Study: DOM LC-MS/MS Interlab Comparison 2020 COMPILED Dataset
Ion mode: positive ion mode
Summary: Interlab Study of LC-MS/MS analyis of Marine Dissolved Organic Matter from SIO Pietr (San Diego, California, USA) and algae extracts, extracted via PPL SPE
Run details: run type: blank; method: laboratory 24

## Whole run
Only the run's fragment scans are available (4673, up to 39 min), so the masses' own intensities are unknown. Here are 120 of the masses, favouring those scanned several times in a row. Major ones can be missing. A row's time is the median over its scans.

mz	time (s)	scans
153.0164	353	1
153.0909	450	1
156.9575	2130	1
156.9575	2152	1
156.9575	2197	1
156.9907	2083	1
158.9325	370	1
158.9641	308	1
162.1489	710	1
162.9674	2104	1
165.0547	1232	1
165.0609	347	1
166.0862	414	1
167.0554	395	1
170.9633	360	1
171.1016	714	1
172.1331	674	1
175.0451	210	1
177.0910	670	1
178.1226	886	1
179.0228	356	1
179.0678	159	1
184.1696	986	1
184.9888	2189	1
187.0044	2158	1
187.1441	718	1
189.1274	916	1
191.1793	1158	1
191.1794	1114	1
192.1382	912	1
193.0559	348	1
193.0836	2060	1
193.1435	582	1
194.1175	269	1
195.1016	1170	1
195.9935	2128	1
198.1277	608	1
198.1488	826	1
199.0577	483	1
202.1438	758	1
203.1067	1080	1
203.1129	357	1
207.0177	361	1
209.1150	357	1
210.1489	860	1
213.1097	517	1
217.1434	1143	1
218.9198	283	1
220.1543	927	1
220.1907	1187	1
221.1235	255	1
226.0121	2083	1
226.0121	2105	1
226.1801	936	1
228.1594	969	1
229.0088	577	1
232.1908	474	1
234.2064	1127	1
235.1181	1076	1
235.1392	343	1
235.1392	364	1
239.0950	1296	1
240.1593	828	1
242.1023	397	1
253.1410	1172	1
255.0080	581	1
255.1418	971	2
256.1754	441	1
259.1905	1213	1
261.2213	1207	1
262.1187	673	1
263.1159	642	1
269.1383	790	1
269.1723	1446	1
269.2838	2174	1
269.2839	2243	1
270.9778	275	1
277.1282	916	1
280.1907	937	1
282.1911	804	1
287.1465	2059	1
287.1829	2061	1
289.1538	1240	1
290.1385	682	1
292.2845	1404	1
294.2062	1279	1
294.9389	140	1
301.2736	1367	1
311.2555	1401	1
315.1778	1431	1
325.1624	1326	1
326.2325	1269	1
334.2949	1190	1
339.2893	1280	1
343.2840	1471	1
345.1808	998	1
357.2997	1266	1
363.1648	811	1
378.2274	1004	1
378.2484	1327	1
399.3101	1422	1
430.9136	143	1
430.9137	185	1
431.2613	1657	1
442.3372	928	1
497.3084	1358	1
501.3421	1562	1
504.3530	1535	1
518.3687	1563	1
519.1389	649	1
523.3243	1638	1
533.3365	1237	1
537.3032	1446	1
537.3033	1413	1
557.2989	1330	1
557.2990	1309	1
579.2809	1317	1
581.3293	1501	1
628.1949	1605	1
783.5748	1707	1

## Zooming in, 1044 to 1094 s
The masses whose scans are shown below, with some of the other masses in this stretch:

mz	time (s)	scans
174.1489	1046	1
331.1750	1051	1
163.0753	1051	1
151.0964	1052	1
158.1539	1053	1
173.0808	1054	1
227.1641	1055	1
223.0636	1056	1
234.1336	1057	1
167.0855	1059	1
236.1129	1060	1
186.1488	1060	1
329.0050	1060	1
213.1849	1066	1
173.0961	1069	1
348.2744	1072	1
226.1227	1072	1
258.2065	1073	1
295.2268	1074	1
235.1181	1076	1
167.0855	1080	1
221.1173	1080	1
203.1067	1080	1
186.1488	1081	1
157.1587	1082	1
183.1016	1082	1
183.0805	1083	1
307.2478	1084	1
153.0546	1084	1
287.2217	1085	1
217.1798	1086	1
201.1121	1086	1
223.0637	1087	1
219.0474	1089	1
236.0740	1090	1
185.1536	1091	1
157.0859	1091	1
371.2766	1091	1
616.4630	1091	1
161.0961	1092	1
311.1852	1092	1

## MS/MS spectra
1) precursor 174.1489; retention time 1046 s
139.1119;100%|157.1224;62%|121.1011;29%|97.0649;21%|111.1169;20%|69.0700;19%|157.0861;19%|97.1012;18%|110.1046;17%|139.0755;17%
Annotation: Ion C9H20NO2+, likely [M+NH4]+ of C9H16O2; structure open.
Candidates for C9H16O2 [M+NH4]+, with the chance of each:
- -Nonanolactone, CCCCCC1CCC(=O)O1 0.18
- 3-Methyl-4-octanolide, CCCCC1OC(=O)CC1C 0.11
- 6-methyl-6-propyloxan-2-one, CCCC1(C)CCCC(=O)O1 0.07
- 6,6-diethyloxan-2-one, CCC1(CC)CCCC(=O)O1 0.06
- 4-methyl-4-pentyloxetan-2-one, CCCCCC1(C)CC(=O)O1 0.04
- other 0.54
Assigned peaks:
- m/z 157.1224 C9H17O2+ (loss of NH3)
- m/z 139.1119 C9H15O+ (loss of H2O + NH3)
- m/z 121.1011 C9H13+ (loss of 2 H2O + NH3)
- m/z 111.1169 C8H15+ (loss of CH5NO2)
- m/z 97.1012 C7H13+ (loss of C2H7NO2)
- m/z 97.0649 C6H9O+
- m/z 69.0700 C5H9+

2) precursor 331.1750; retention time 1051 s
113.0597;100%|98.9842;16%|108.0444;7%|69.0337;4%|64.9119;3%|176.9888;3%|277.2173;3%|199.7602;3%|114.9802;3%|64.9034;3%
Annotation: Tentatively Tetraethylene glycol dimethacrylate, C=C(C)C(=O)OCCOCCOCCOCCOC(=O)C(=C)C (C16H26O7, [M+H]+).
Candidates for C16H26O7 [M+H]+, with the chance of each:
- Tetraethylene glycol dimethacrylate, C=C(C)C(=O)OCCOCCOCCOCCOC(=O)C(=C)C 0.66
- other 0.34
Assigned peaks:
- m/z 113.0597 C6H9O2+

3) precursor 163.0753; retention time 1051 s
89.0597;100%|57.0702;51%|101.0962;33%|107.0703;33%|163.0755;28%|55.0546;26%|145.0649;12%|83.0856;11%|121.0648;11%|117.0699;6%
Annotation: The ion is C10H11O2+.

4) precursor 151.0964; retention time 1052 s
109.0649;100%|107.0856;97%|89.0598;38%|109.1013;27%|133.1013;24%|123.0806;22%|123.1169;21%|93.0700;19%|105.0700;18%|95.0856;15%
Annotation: Ion C6H15O4+, likely [M+H]+ of C6H14O4; structure open. Some main peaks are unassigned, so the spectrum may be mixed.

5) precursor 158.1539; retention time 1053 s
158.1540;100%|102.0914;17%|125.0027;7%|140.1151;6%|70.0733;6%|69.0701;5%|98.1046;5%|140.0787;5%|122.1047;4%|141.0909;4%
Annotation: Ion C9H20NO+, likely [M+H]+ of C9H19NO; structure open.

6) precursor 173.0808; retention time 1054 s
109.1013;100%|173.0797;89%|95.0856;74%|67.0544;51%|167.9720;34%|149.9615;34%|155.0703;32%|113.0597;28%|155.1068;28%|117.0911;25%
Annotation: The ion is C8H13O4+. Possibly formed in the source.
Assigned peaks:
- m/z 173.0797 precursor
- m/z 155.0703 C8H11O3+ (loss of H2O)
- m/z 117.0911 C6H13O2+ (loss of C2O2)
- m/z 113.0597 C6H9O2+ (loss of C2H4O2)
- m/z 95.0856 C7H11+ (loss of CH2O4)
- m/z 67.0544 C5H7+

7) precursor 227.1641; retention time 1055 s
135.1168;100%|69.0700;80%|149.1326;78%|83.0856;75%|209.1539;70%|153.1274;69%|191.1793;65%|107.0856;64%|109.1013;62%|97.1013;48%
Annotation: Ion C13H23O3+, likely [M+H]+ of C13H22O3; structure open.
Assigned peaks:
- m/z 209.1539 C13H21O2+ (loss of H2O)
- m/z 153.1274 C10H17O+ (loss of C3H6O2)
- m/z 149.1326 C11H17+ (loss of C2H6O3)
- m/z 135.1168 C10H15+ (loss of C3H8O3)
- m/z 109.1013 C8H13+
- m/z 107.0856 C8H11+
- m/z 97.1013 C7H13+
- m/z 83.0856 C6H11+
- m/z 69.0700 C5H9+

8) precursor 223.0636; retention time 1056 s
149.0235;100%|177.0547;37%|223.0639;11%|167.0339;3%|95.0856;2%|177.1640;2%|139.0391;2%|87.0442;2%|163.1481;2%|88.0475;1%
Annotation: Likely calcium adduct ion: CaC10H15O3+.

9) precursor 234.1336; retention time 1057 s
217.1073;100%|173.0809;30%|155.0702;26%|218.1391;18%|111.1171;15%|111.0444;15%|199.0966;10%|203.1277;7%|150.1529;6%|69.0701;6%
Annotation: [M+NH4]+ of C10H16O5; probably Lactone G (AA-DEG), O=C1CCCCC(=O)OCCOCCO1 or a near isomer.
Candidates for C10H16O5 [M+NH4]+, with the chance of each:
- Lactone G (AA-DEG), O=C1CCCCC(=O)OCCOCCO1 0.43
- other 0.57
Assigned peaks:
- m/z 217.1073 C10H17O5+ (loss of NH3)
- m/z 199.0966 C10H15O4+ (loss of H2O + NH3)
- m/z 173.0809 C8H13O4+ (loss of C2H7NO)
- m/z 155.0702 C8H11O3+
- m/z 111.1171 C8H15+
- m/z 111.0444 C6H7O2+
- m/z 69.0701 C5H9+

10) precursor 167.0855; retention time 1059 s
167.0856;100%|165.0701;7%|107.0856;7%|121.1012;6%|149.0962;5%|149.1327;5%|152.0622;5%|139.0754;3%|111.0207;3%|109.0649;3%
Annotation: Ion formula probably C13H11+.

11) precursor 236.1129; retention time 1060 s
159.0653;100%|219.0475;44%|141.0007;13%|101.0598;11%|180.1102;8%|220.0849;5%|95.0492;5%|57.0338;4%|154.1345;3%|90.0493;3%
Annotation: Tentatively triacetin, CC(=O)OCC(COC(C)=O)OC(C)=O (C9H14O6, [M+NH4]+).
Candidates for C9H14O6 [M+NH4]+, with the chance of each:
- triacetin, CC(=O)OCC(COC(C)=O)OC(C)=O 0.55
- 1,1-diacetyloxypropan-2-yl acetate, CC(=O)OC(C)C(OC(C)=O)OC(C)=O 0.14
- other 0.31
Assigned peaks:
- m/z 159.0653 C7H11O4+ (loss of C2H7NO2)
- m/z 101.0598 C5H9O2+
- m/z 95.0492 C6H7O+

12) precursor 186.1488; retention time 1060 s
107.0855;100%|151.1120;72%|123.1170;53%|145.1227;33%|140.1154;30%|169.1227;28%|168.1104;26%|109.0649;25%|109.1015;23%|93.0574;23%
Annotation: The ion is C10H20NO2+.
Assigned peaks:
- m/z 169.1227 C10H17O2+ (loss of NH3)
- m/z 151.1120 C10H15O+ (loss of H2O + NH3)
- m/z 145.1227 C8H17O2+ (loss of C2H3N)
- m/z 123.1170 C9H15+ (loss of CH5NO2)
- m/z 109.1015 C8H13+ (loss of C2H7NO2)
- m/z 109.0649 C7H9O+
- m/z 107.0855 C8H11+

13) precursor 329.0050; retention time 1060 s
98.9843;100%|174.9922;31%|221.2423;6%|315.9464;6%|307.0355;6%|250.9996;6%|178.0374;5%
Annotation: Ion formula probably C9H19Cl3O4P+. The selected precursor is its M+2 isotope peak.

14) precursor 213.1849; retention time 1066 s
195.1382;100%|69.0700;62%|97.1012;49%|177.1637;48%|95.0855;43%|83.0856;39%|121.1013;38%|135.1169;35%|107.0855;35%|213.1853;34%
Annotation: Ion C13H25O2+, likely [M+H]+ of C13H24O2; structure open.
Assigned peaks:
- m/z 213.1853 precursor
- m/z 177.1637 C13H21+ (loss of 2 H2O)
- m/z 135.1169 C10H15+
- m/z 107.0855 C8H11+
- m/z 97.1012 C7H13+
- m/z 95.0855 C7H11+
- m/z 83.0856 C6H11+
- m/z 69.0700 C5H9+

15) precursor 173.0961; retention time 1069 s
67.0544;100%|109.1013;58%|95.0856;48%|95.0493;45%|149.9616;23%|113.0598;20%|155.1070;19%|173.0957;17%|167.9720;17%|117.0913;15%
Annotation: Ion formula probably C12H13O+.

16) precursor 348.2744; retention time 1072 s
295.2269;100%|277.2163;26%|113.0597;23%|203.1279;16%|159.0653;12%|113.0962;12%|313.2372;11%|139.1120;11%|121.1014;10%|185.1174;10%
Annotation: A weak lead: FA 18:1;O3, C18H34O5, [M+NH4]+.
Assigned peaks:
- m/z 313.2372 C18H33O4+ (loss of H2O + NH3)
- m/z 295.2269 C18H31O3+ (loss of 2 H2O + NH3)
- m/z 277.2163 C18H29O2+
- m/z 203.1279 C10H19O4+
- m/z 185.1174 C10H17O3+
- m/z 159.0653 C7H11O4+
- m/z 139.1120 C9H15O+
- m/z 121.1014 C9H13+
- m/z 113.0962 C7H13O+
- m/z 113.0597 C6H9O2+

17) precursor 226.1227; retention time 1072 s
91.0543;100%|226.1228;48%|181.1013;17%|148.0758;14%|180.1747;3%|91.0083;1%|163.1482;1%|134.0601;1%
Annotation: Ion C15H16NO+, likely [M+H]+ of C15H15NO; structure open.
Candidates for C15H15NO [M+H]+, with the chance of each:
- N,N-dibenzylformamide, O=CN(Cc1ccccc1)Cc1ccccc1 0.35
- N-Benzyl-2-phenylacetamide, O=C(Cc1ccccc1)NCc1ccccc1 0.12
- other 0.53
Assigned peaks:
- m/z 226.1228 precursor
- m/z 181.1013 C14H13+ (loss of CH3NO)
- m/z 148.0758 C9H10NO+ (loss of C6H6)
- m/z 91.0543 C7H7+

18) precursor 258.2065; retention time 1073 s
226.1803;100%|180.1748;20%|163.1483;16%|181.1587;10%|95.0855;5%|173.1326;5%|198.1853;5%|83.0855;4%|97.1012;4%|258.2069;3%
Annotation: Ion C14H28NO3+, likely [M+H]+ of C14H27NO3; structure open.
Candidates for C14H27NO3 [M+H]+, with the chance of each:
- COC(=O)CCCCCCCCCCCC(N)=O (in silico) 0.09
- 14-amino-14-oxotetradecanoic acid, NC(=O)CCCCCCCCCCCCC(=O)O (in silico) 0.03
- other 0.88
Assigned peaks:
- m/z 258.2069 precursor
- m/z 226.1803 C13H24NO2+ (loss of CH4O)
- m/z 198.1853 C12H24NO+ (loss of C2H4O2)
- m/z 181.1587 C12H21O+ (loss of C2H7NO2)
- m/z 180.1748 C12H22N+ (loss of C2H6O3)
- m/z 173.1326 C13H17+
- m/z 163.1483 C12H19+
- m/z 95.0855 C7H11+

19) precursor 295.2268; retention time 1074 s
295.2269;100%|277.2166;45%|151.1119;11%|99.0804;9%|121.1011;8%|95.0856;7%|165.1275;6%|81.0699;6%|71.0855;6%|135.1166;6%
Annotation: Comes out with scan 16, and together they fit one molecule, C18H34O5, as [M+NH4]+ there and [M+H-2H2O]+ here. That would make the ion C18H31O3+.
Assigned peaks:
- m/z 295.2269 precursor
- m/z 277.2166 C18H29O2+ (loss of H2O)
- m/z 165.1275 C11H17O+
- m/z 151.1119 C10H15O+
- m/z 135.1166 C10H15+
- m/z 121.1011 C9H13+
- m/z 99.0804 C6H11O+
- m/z 95.0856 C7H11+
- m/z 81.0699 C6H9+
- m/z 71.0855 C5H11+

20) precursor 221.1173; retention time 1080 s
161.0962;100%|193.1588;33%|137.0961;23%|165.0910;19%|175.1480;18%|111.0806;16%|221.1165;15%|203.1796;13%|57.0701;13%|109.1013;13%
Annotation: Ion C13H17O3+, likely [M+H]+ of C13H16O3; structure open.
Assigned peaks:
- m/z 221.1165 precursor
- m/z 165.0910 C10H13O2+ (loss of C3H4O)
- m/z 161.0962 C11H13O+ (loss of C2H4O2)
- m/z 137.0961 C9H13O+ (loss of C4H4O2)
- m/z 111.0806 C7H11O+
- m/z 109.1013 C8H13+
- m/z 57.0701 C4H9+

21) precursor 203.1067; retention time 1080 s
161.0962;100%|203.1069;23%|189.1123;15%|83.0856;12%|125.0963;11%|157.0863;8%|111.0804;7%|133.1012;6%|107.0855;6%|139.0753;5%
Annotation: Comes out with scan 20, and the two masses fit one molecule, C13H16O3, as [M+H]+ there and [M+H-H2O]+ here. The ion is then C13H15O2+.
Assigned peaks:
- m/z 203.1069 precursor
- m/z 161.0962 C11H13O+ (loss of C2H2O)
- m/z 139.0753 C8H11O2+ (loss of C5H4)
- m/z 133.1012 C10H13+ (loss of C3H2O2)
- m/z 111.0804 C7H11O+ (loss of C6H4O)
- m/z 107.0855 C8H11+ (loss of C5H4O2)
- m/z 83.0856 C6H11+

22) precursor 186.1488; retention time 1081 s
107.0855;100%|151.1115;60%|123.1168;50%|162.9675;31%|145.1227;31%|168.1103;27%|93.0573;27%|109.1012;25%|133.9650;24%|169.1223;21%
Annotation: The ion is C10H20NO2+.
Assigned peaks:
- m/z 169.1223 C10H17O2+ (loss of NH3)
- m/z 151.1115 C10H15O+ (loss of H2O + NH3)
- m/z 145.1227 C8H17O2+ (loss of C2H3N)
- m/z 123.1168 C9H15+ (loss of CH5NO2)
- m/z 109.1012 C8H13+ (loss of C2H7NO2)
- m/z 107.0855 C8H11+

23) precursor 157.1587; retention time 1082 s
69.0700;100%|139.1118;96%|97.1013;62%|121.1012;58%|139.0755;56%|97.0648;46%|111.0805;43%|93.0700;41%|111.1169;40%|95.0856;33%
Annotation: Ion C10H21O+, likely [M+H]+ of C10H20O; structure open.

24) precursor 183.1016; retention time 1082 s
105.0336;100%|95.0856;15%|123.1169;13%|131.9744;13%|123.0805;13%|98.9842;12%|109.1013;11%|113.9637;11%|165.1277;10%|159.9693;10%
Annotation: Ion C10H15O3+, likely [M+H]+ of C10H14O3; structure open.
Assigned peaks:
- m/z 123.0805 C8H11O+ (loss of C2H4O2)
- m/z 109.1013 C8H13+ (loss of C2H2O3)
- m/z 105.0336 C7H5O+
- m/z 95.0856 C7H11+ (loss of C3H4O3)

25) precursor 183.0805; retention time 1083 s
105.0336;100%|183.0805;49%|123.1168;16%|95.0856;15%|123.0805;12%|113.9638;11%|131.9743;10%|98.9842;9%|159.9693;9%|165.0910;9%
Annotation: Tentatively Benzophenone, O=C(c1ccccc1)c1ccccc1 or a related isomer (C13H10O, [M+H]+).
Candidates for C13H10O [M+H]+, with the chance of each:
- Benzophenone, O=C(c1ccccc1)c1ccccc1 0.36
- other 0.64
Assigned peaks:
- m/z 183.0805 precursor
- m/z 105.0336 C7H5O+ (loss of C6H6)

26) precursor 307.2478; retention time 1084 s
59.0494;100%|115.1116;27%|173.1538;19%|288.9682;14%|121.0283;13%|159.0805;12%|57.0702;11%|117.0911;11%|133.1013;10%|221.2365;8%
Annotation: Ion C16H35O5+, likely [M+H]+ of C16H34O5; structure open.
Assigned peaks:
- m/z 173.1538 C10H21O2+
- m/z 133.1013 C10H13+
- m/z 117.0911 C6H13O2+
- m/z 115.1116 C7H15O+
- m/z 59.0494 C3H7O+
- m/z 57.0702 C4H9+

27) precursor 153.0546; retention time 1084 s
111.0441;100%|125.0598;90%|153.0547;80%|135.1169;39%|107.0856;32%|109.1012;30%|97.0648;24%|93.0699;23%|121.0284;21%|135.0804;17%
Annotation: Ion C8H9O3+, likely [M+H]+ of C8H8O3; structure open.
Assigned peaks:
- m/z 153.0547 precursor
- m/z 125.0598 C7H9O2+ (loss of CO)
- m/z 121.0284 C7H5O2+ (loss of CH4O)
- m/z 111.0441 C6H7O2+ (loss of C2H2O)
- m/z 97.0648 C6H9O+ (loss of C2O2)

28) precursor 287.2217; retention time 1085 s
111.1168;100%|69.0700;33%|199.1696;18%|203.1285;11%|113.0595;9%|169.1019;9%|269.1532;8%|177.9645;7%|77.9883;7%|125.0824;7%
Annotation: [M+H]+ of C16H30O4; probably 2,2,4-Trimethyl-1,3-pentadienol diisobutyrate, CC(C)C(=O)OCC(C)(C)C(OC(=O)C(C)C)C(C)C or a near isomer.
Candidates for C16H30O4 [M+H]+, with the chance of each:
- 2,2,4-Trimethyl-1,3-pentadienol diisobutyrate, CC(C)C(=O)OCC(C)(C)C(OC(=O)C(C)C)C(C)C 0.44
- other 0.56
Assigned peaks:
- m/z 203.1285 C10H19O4+ (loss of C6H12)
- m/z 199.1696 C12H23O2+ (loss of C4H8O2)
- m/z 113.0595 C6H9O2+
- m/z 111.1168 C8H15+
- m/z 69.0700 C5H9+

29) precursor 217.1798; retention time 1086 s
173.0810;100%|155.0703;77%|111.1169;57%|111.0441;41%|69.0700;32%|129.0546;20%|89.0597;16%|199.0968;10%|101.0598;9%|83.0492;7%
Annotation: Ion C12H25O3+, likely [M+H]+ of C12H24O3; structure open.

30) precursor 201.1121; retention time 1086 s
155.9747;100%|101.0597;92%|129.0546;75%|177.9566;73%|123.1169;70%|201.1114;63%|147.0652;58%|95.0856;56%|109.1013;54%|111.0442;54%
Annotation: Possibly a dimer of the ion at 101.0597. Low-mass fragments fit 147.0652 C6H11O4+, 129.0546 C6H9O3+, 123.1169 C9H15+, 111.0442 C6H7O2+, 109.1013 C8H13+, 101.0597 C5H9O2+, 95.0856 C7H11+. No formula scored well. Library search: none.

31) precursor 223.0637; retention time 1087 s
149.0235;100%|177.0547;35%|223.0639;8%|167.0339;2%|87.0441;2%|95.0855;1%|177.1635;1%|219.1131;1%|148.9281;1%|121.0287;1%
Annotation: Likely calcium adduct ion: CaC10H15O3+.

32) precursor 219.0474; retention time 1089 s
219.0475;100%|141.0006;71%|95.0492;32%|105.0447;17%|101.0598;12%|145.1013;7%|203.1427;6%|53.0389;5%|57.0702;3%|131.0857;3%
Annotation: Likely Diphenylsulfone, O=S(=O)(c1ccccc1)c1ccccc1 (C12H10O2S, [M+H]+). Likely class: Benzene and substituted derivatives.
Candidates for C12H10O2S [M+H]+, with the chance of each:
- Diphenylsulfone, O=S(=O)(c1ccccc1)c1ccccc1 0.86
- other 0.14
Assigned peaks:
- m/z 219.0475 precursor
- m/z 141.0006 C6H5O2S+ (loss of C6H6)
- m/z 131.0857 C10H11+ (loss of C2O2S)
- m/z 95.0492 C6H7O+
- m/z 53.0389 C4H5+

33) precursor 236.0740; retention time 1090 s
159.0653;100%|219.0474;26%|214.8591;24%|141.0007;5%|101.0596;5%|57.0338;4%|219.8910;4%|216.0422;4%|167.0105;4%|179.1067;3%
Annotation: The ion is C12H14NO2S+. Another ion of the same compound would help confirm this. Some main peaks are unassigned, so the spectrum may be mixed.

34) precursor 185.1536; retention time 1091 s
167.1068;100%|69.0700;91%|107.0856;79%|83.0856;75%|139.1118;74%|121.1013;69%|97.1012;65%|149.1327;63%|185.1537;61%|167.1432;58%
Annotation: The ion is C11H21O2+.
Assigned peaks:
- m/z 185.1537 precursor
- m/z 167.1432 C11H19O+ (loss of H2O)
- m/z 149.1327 C11H17+ (loss of 2 H2O)
- m/z 139.1118 C9H15O+ (loss of C2H6O)
- m/z 121.1013 C9H13+
- m/z 107.0856 C8H11+
- m/z 97.1012 C7H13+ (loss of C4H8O2)
- m/z 83.0856 C6H11+
- m/z 69.0700 C5H9+

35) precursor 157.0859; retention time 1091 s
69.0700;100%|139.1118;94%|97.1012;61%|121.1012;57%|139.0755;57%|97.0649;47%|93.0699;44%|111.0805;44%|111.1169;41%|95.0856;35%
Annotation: Ion C8H13O3+, likely [M+H]+ of C8H12O3; structure open.
Assigned peaks:
- m/z 139.0755 C8H11O2+ (loss of H2O)
- m/z 111.0805 C7H11O+ (loss of CH2O2)
- m/z 97.0649 C6H9O+ (loss of C2H4O2)
- m/z 95.0856 C7H11+ (loss of CH2O3)
- m/z 93.0699 C7H9+ (loss of CH2O2 + H2O)
- m/z 69.0700 C5H9+ (loss of C3H4O3)

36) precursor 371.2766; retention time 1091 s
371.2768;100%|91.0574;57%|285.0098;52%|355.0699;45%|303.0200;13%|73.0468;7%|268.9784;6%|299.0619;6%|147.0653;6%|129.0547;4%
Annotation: Reads as siloxane background ion.

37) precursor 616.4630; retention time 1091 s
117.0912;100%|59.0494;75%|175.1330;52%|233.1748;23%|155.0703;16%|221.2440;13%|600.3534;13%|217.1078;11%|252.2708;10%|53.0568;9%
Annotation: Likely PPG (10), CC(O)COC(C)COC(C)COC(C)COC(C)COC(C)COC(C)COC(C)COC(C)COC(C)CO (C30H62O11, [M+NH4]+).
Candidates for C30H62O11 [M+NH4]+, with the chance of each:
- PPG (10), CC(O)COC(C)COC(C)COC(C)COC(C)COC(C)COC(C)COC(C)COC(C)COC(C)CO 0.77
- CC(O)COC(C)COC(C)COC(C)COC(C)COCC(C)OCC(C)OCC(C)OCC(C)OCC(C)O 0.06
- other 0.17
Assigned peaks:
- m/z 233.1748 C12H25O4+
- m/z 217.1078 C10H17O5+
- m/z 175.1330 C9H19O3+
- m/z 155.0703 C8H11O3+
- m/z 117.0912 C6H13O2+
- m/z 59.0494 C3H7O+

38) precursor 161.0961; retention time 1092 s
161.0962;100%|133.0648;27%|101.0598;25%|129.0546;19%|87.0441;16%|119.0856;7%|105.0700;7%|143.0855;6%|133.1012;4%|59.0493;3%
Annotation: The ion is C11H13O+.

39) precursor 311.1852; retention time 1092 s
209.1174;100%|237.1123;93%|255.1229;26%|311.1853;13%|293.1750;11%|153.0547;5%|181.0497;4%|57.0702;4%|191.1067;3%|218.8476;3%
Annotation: Ion C17H27O5+, likely [M+H]+ of C17H26O5; structure open.
Assigned peaks:
- m/z 311.1853 precursor
- m/z 293.1750 C17H25O4+ (loss of H2O)
- m/z 255.1229 C13H19O5+ (loss of C4H8)
- m/z 237.1123 C13H17O4+ (loss of C4H10O)
- m/z 209.1174 C12H17O3+
- m/z 181.0497 C9H9O4+
- m/z 153.0547 C8H9O3+

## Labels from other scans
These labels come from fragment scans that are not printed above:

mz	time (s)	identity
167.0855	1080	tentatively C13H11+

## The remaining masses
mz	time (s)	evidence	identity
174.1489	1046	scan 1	probably C9H16O2 [M+NH4]+
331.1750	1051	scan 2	tentatively Tetraethylene glycol dimethacrylate, C16H26O7 [M+H]+, usually a lab contaminant
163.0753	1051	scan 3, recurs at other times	probably C10H11O2+ (perhaps background, or a peak's tail)
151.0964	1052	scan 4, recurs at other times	probably C6H14O4 [M+H]+ (the spectrum may be mixed) (perhaps background, or a peak's tail)
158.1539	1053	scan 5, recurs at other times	probably C9H19NO [M+H]+ (perhaps background, or a peak's tail)
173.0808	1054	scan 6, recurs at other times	C8H13O4+ (perhaps background, or a peak's tail)
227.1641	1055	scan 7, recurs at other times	probably C13H22O3 [M+H]+ (perhaps background, or a peak's tail)
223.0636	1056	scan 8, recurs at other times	probably a calcium adduct ion (perhaps background, or a peak's tail)
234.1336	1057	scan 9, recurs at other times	likely Lactone G (AA-DEG) or an isomer, C10H16O5 [M+NH4]+, usually a lab contaminant (perhaps background, or a peak's tail)
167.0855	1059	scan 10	tentatively C13H11+
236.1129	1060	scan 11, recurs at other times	tentatively triacetin, C9H14O6 [M+NH4]+ (perhaps background, or a peak's tail)
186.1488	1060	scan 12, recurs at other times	C10H20NO2+ (perhaps background, or a peak's tail)
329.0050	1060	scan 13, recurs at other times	perhaps an isotope peak of C9H19Cl3O4P+ (perhaps background, or a peak's tail)
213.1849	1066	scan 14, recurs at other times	probably C13H24O2 [M+H]+ (perhaps background, or a peak's tail)
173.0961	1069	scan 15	tentatively C12H13O+
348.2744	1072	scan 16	tentatively FA 18:1;O3, C18H34O5 [M+NH4]+
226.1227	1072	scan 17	probably C15H15NO [M+H]+
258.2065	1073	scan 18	probably C14H27NO3 [M+H]+
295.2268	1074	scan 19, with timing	probably [M+H-2H2O]+ of the molecule that gives 348.2744 (tentatively FA 18:1;O3)
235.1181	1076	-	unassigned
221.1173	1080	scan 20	probably C13H16O3 [M+H]+
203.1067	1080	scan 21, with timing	probably [M+H-H2O]+ of the molecule that gives 221.1173 (C13H16O3)
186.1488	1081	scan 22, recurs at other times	C10H20NO2+ (perhaps background, or a peak's tail)
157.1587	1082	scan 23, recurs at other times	probably C10H20O [M+H]+ (perhaps background, or a peak's tail)
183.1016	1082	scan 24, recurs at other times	probably C10H14O3 [M+H]+ (perhaps background, or a peak's tail)
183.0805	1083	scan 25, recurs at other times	tentatively Benzophenone or an isomer, C13H10O [M+H]+, usually a lab contaminant (perhaps background, or a peak's tail)
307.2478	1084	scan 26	probably C16H34O5 [M+H]+
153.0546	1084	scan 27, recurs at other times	probably C8H8O3 [M+H]+ (perhaps background, or a peak's tail)
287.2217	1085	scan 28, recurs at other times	likely 2,2,4-Trimethyl-1,3-pentadienol diisobutyrate or an isomer, C16H30O4 [M+H]+, usually a lab contaminant (perhaps background, or a peak's tail)
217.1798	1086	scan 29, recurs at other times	probably C12H24O3 [M+H]+ (perhaps background, or a peak's tail)
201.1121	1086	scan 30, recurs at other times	unassigned (perhaps background, or a peak's tail)
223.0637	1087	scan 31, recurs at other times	probably a calcium adduct ion (perhaps background, or a peak's tail)
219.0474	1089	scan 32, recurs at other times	likely Diphenylsulfone, C12H10O2S [M+H]+, usually a lab contaminant (perhaps background, or a peak's tail)
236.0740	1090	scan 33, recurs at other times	probably C12H14NO2S+ (the spectrum may be mixed) (perhaps background, or a peak's tail)
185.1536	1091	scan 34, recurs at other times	C11H21O2+ (perhaps background, or a peak's tail)
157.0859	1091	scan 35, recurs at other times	probably C8H12O3 [M+H]+ (perhaps background, or a peak's tail)
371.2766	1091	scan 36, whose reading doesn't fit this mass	unassigned
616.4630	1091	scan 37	likely PPG (10), C30H62O11 [M+NH4]+, usually a lab contaminant
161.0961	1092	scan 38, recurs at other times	probably C11H13O+ (perhaps background, or a peak's tail)
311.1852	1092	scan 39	probably C17H26O5 [M+H]+

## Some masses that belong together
- At 1072 s, 2 masses probably come from one molecule, tentatively FA 18:1;O3 (C18H34O5): 348.2744 [M+NH4]+ and 295.2268 [M+H-2H2O]+.
- At 1080 s, 2 masses probably come from one molecule, C13H16O3: 221.1173 [M+H]+ and 203.1067 [M+H-H2O]+.